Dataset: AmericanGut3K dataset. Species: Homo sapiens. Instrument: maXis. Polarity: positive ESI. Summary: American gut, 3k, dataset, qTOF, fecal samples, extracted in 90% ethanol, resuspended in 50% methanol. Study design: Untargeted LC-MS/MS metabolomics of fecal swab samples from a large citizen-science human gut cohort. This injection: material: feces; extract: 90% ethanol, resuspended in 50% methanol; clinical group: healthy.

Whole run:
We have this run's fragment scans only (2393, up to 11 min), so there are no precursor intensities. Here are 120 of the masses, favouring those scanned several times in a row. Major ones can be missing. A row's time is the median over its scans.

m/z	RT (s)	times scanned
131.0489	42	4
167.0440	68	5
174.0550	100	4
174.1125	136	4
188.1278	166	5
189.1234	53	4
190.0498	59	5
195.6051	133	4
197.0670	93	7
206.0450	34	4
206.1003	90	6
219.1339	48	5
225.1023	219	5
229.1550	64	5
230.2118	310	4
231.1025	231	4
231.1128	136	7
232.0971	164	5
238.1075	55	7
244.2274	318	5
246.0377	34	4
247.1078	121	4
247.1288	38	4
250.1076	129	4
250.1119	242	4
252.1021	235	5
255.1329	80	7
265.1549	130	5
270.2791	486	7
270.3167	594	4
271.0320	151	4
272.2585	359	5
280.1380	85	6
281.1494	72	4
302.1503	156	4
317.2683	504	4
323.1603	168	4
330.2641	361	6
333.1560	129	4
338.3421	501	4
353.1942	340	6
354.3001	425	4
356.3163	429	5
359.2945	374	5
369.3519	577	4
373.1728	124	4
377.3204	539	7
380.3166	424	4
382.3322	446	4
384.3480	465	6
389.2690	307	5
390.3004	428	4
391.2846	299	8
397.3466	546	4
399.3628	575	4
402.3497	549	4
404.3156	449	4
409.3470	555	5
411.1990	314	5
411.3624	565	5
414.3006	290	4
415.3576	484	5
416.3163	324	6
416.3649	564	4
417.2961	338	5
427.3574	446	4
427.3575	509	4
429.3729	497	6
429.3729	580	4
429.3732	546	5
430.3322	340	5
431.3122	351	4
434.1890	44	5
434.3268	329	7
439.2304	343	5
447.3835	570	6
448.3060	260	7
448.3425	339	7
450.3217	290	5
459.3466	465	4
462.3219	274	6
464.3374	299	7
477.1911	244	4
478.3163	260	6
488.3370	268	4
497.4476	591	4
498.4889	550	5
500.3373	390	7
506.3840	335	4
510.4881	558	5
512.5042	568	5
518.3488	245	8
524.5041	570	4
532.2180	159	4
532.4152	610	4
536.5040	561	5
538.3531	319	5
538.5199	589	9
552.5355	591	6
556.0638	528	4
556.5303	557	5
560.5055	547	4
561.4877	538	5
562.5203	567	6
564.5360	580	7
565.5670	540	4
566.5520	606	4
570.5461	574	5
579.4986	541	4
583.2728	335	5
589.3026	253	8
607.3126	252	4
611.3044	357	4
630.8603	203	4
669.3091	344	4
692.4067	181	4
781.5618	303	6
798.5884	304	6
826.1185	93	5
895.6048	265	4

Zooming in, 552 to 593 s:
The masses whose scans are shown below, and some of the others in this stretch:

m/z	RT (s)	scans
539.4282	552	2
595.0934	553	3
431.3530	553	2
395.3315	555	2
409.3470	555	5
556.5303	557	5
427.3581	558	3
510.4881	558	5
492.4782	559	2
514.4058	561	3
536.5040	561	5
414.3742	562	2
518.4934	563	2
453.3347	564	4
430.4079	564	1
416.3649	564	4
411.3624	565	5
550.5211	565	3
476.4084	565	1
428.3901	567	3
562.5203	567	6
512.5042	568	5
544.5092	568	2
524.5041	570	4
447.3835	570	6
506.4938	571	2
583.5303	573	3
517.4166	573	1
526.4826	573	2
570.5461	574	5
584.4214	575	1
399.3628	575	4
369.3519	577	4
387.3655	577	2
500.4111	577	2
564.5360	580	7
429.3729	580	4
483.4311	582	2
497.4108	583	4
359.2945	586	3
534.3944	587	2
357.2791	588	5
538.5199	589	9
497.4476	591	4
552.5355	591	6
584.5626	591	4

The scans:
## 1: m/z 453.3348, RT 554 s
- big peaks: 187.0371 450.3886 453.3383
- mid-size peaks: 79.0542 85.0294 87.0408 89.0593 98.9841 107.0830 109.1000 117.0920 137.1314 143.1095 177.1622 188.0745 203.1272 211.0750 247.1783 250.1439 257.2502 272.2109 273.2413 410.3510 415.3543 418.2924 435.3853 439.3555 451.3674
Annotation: By mass alone: 89.0593 C4H9O2+, 79.0542 C6H7+. Possible markers: 89.0593 (polyethylene glycol unit). No confident formula. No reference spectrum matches.

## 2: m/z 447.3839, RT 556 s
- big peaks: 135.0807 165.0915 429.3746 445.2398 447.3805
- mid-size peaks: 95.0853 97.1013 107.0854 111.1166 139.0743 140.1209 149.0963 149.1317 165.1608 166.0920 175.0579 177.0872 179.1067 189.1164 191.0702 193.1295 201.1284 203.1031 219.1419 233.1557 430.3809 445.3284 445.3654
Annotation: Ion C29H51O3+, likely [M+H]+ of C29H50O3; structure open.

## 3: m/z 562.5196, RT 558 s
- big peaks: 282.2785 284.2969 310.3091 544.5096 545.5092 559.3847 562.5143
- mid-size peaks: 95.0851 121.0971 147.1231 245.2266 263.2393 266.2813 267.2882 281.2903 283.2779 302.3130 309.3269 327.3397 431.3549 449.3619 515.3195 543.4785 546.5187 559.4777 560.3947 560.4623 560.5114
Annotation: By mass alone: 121.0971 C4H13N2O2+, 95.0851 C7H11+. Ranked ion formulas (unconfirmed): C36H68NO3+ 0.49. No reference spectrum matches.

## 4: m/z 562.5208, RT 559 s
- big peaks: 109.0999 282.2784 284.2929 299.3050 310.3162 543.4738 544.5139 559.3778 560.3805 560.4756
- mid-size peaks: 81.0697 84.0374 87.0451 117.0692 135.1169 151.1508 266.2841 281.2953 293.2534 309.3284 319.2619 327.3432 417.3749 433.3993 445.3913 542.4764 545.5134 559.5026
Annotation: The ion is C36H68NO3+. This scan alone may not settle the call.

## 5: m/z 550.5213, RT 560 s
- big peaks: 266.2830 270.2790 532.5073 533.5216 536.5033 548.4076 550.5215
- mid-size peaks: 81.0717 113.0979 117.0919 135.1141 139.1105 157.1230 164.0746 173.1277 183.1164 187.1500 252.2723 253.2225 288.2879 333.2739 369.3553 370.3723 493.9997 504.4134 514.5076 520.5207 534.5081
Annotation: The ion is C35H68NO3+. This scan alone may not settle the call.

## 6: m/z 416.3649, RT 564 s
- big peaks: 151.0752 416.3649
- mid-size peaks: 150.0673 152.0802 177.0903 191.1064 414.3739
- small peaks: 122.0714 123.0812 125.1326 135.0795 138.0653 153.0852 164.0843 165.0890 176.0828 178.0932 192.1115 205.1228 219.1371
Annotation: By mass alone: 151.0752 C9H11O2+. Ranked ion formulas (unconfirmed): C24H51NO2P+ 0.13. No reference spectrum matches.

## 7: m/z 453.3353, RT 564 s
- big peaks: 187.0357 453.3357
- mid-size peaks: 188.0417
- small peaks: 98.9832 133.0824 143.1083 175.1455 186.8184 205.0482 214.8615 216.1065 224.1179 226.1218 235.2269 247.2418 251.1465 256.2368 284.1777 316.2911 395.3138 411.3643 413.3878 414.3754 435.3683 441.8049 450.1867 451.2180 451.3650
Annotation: Ion formula probably C30H45O3+. This scan alone may not settle the call.

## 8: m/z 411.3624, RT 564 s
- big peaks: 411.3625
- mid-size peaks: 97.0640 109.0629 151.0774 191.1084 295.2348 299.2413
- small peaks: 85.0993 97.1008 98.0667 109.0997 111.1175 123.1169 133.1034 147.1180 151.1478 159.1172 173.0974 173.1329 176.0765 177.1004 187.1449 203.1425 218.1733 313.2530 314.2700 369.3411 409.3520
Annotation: Ion formula probably C29H47O+. This scan alone may not settle the call.

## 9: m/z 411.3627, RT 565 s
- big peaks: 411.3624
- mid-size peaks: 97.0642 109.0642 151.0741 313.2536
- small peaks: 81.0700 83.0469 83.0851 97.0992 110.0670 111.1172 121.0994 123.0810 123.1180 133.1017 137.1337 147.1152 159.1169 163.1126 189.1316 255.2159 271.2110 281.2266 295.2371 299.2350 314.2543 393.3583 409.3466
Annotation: Ion C29H47O+, likely [M+H]+ of C29H46O; structure open. This scan alone may not settle the call. Confidence 0.75.
Assigned peaks: 411.3624 = precursor; 281.2266 = C21H29+; 159.1169 = C12H15+; 133.1017 = C10H13+; 123.0810 = C8H11O+; 111.1172 = C8H15+; 109.0642 = C7H9O+; 97.0642 = C6H9O+; 83.0851 = C6H11+; 81.0700 = C6H9+
Candidates for C29H46O [M+H]+, with the chance of each: Stigmasta-4,22-dien-3-one, CCC(C=CC(C)C1CCC2C3CCC4=CC(=O)CCC4(C)C3CCC12C)C(C)C: 0.16; C=C(CCC(C)C1CCC2C3CCC4=CC(=O)CCC4(C)C3CCC12C)C(C)(C)C: 0.04; CCC(=CCC(C)C)C(C)C1CCC2C3CCC4=CC(=O)CCC4(C)C3CCC12C: 0.04; none of these: 0.76

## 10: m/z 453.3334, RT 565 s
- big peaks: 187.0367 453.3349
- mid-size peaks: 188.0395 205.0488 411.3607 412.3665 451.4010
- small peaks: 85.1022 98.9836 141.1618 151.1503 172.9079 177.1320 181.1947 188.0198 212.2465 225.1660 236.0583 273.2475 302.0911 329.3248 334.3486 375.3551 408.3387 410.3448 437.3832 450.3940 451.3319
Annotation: Ion formula probably C23H50O6P+. This scan alone may not settle the call. Confidence 0.73.
Assigned peaks: 453.3349 = precursor; 187.0367 = C4H12O6P+; 98.9836 = H4O4P+
Candidates for C23H49O6P [M+H]+, with the chance of each: 2,3-dihydroxypropyl icosyl hydrogen phosphate, CCCCCCCCCCCCCCCCCCCCOP(=O)(O)OCC(O)CO: 0.28; none of these: 0.72

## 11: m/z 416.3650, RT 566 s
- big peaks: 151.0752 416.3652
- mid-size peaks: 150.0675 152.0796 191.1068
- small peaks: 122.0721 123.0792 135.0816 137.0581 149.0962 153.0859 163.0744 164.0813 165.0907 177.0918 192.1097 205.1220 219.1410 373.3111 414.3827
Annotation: By mass alone: 151.0752 C9H11O2+. Ranked ion formulas (unconfirmed): C24H51NO2P+ 0.09. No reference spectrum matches.

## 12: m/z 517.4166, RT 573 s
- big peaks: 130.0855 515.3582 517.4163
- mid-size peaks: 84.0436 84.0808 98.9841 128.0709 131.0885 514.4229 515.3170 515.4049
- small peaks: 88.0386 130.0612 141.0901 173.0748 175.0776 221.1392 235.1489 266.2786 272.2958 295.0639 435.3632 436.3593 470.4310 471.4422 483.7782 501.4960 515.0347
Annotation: By mass alone: 130.0855 C6H12NO2+, 88.0386 C3H6NO2+, 84.0808 C5H10N+. Possible markers: 84.0808 (lysine or pipecolate immonium). No confident formula. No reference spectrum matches.

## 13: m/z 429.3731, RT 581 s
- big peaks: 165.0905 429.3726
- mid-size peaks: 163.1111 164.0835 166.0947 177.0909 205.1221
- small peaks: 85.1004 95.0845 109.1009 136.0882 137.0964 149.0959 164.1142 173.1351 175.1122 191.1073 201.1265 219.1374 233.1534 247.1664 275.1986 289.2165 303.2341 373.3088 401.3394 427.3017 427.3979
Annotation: Ion C29H49O2+, likely [M+H]+ of C29H48O2; structure open. Confidence 0.73. Likely class: Prenol lipids.
Assigned peaks: 429.3726 = precursor; 219.1374 = C14H19O2+; 205.1221 = C13H17O2+; 177.0909 = C11H13O2+; 165.0905 = C10H13O2+; 164.0835 = C10H12O2+•; 163.1111 = C11H15O+; 149.0959 = C10H13O+

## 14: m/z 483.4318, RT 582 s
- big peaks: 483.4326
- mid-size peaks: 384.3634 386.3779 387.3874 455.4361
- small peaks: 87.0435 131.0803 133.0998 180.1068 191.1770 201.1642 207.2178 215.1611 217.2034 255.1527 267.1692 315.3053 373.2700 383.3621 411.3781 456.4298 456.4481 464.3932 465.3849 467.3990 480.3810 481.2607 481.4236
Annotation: Mass differences fit CO to 455.4361. By mass alone: 87.0435 C4H7O2+. No confident formula. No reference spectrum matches.

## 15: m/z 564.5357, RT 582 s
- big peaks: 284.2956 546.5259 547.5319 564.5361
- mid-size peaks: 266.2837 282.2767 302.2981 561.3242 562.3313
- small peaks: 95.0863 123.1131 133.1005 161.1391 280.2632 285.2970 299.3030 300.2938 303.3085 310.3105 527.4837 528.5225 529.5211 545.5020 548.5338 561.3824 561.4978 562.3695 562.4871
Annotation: The ion is C36H70NO3+. This scan alone may not settle the call.

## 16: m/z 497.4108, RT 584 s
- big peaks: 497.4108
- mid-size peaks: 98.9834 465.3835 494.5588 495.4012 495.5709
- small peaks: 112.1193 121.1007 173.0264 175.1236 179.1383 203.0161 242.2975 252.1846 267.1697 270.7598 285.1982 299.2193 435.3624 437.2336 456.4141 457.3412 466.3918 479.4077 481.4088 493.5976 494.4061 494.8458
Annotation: Mass differences fit CH4O to 465.3835. By mass alone: 121.1007 C9H13+. No confident formula. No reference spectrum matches.

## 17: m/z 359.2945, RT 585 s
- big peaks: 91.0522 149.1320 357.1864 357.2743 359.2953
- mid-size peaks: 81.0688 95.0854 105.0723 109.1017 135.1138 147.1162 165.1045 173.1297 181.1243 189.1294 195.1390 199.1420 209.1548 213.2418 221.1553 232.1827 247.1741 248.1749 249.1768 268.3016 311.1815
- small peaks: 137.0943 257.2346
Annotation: Ion formula probably C24H39O2+.

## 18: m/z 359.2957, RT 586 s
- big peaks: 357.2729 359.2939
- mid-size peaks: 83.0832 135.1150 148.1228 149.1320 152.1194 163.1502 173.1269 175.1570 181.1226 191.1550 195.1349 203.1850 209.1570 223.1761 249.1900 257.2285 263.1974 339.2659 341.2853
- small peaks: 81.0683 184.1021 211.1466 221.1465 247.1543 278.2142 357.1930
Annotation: Ion formula probably C24H39O2+. This scan alone may not settle the call.

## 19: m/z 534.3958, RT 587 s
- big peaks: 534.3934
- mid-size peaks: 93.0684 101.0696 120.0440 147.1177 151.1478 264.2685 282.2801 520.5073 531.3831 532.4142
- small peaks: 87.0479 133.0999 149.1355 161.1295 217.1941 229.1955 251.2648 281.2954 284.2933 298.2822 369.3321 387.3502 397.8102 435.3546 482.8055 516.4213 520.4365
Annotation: By mass alone: 151.1478 C11H19+. No confident formula. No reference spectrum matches.

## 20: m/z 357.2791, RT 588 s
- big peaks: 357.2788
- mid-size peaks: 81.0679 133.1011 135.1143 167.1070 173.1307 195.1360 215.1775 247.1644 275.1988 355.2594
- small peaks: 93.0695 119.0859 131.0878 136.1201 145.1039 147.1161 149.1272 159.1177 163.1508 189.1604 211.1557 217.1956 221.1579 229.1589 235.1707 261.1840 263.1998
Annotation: The ion is C24H37O2+.

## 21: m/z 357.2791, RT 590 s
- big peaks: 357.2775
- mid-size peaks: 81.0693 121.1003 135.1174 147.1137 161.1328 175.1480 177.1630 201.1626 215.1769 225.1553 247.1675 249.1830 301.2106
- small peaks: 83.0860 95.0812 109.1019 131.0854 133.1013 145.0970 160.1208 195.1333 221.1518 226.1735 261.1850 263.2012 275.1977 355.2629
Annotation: The ion is C24H37O2+.

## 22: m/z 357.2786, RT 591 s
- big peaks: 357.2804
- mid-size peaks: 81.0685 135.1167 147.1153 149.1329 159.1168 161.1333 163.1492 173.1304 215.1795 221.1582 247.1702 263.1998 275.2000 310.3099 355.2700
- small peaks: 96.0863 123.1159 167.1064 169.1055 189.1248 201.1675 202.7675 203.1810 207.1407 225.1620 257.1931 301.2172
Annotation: By mass alone: 167.1064 C10H15O2+, 159.1168 C12H15+, 135.1167 C10H15+. No confident formula. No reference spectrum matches.

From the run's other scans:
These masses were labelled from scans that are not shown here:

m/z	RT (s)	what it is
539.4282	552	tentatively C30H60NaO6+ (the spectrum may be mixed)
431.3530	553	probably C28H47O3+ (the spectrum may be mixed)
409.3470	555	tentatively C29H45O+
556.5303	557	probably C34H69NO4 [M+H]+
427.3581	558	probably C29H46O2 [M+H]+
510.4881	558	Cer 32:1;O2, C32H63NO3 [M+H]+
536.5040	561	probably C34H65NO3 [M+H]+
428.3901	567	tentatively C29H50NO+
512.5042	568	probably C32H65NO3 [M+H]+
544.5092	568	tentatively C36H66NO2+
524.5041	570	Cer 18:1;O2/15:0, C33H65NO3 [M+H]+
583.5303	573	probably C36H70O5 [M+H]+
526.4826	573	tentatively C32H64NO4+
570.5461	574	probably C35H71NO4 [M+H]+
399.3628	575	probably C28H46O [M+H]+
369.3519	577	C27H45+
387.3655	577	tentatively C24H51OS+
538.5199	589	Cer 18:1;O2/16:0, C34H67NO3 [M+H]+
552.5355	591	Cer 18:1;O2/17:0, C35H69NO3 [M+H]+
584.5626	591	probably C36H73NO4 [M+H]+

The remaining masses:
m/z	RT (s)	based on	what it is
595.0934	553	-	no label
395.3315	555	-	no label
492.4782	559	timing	probably [M+H-H2O]+ of the molecule that gives 510.4881 (Cer 32:1;O2)
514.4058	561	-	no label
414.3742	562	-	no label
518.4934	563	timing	probably [M+H-H2O]+ of the molecule that gives 536.5040 (C34H65NO3)
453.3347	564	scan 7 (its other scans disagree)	tentatively C30H45O3+
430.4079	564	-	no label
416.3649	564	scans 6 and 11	no label
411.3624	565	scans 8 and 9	probably C29H46O [M+H]+
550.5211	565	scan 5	probably C35H68NO3+
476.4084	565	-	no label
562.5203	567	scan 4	probably C36H68NO3+
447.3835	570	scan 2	probably C29H50O3 [M+H]+
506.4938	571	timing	probably [M+H-H2O]+ of the molecule that gives 524.5041 (Cer 18:1;O2/15:0)
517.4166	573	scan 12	no label
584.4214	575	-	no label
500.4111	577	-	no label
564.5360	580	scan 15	probably C36H70NO3+
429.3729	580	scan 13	probably C29H48O2 [M+H]+
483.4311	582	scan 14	no label
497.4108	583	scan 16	no label
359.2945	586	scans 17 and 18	tentatively C24H39O2+
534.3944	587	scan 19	no label
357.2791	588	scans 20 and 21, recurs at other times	probably C24H37O2+ (perhaps background, or a peak's tail)
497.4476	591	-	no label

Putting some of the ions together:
- At 558 s, 2 masses probably come from one molecule, Cer 32:1;O2 (C32H63NO3): 510.4881 [M+H]+ and 492.4782 [M+H-H2O]+.
- At 561 s, 2 masses probably come from one molecule, C34H65NO3: 536.5040 [M+H]+ and 518.4934 [M+H-H2O]+.
- At 570 s, 2 masses probably come from one molecule, Cer 18:1;O2/15:0 (C33H65NO3): 524.5041 [M+H]+ and 506.4938 [M+H-H2O]+.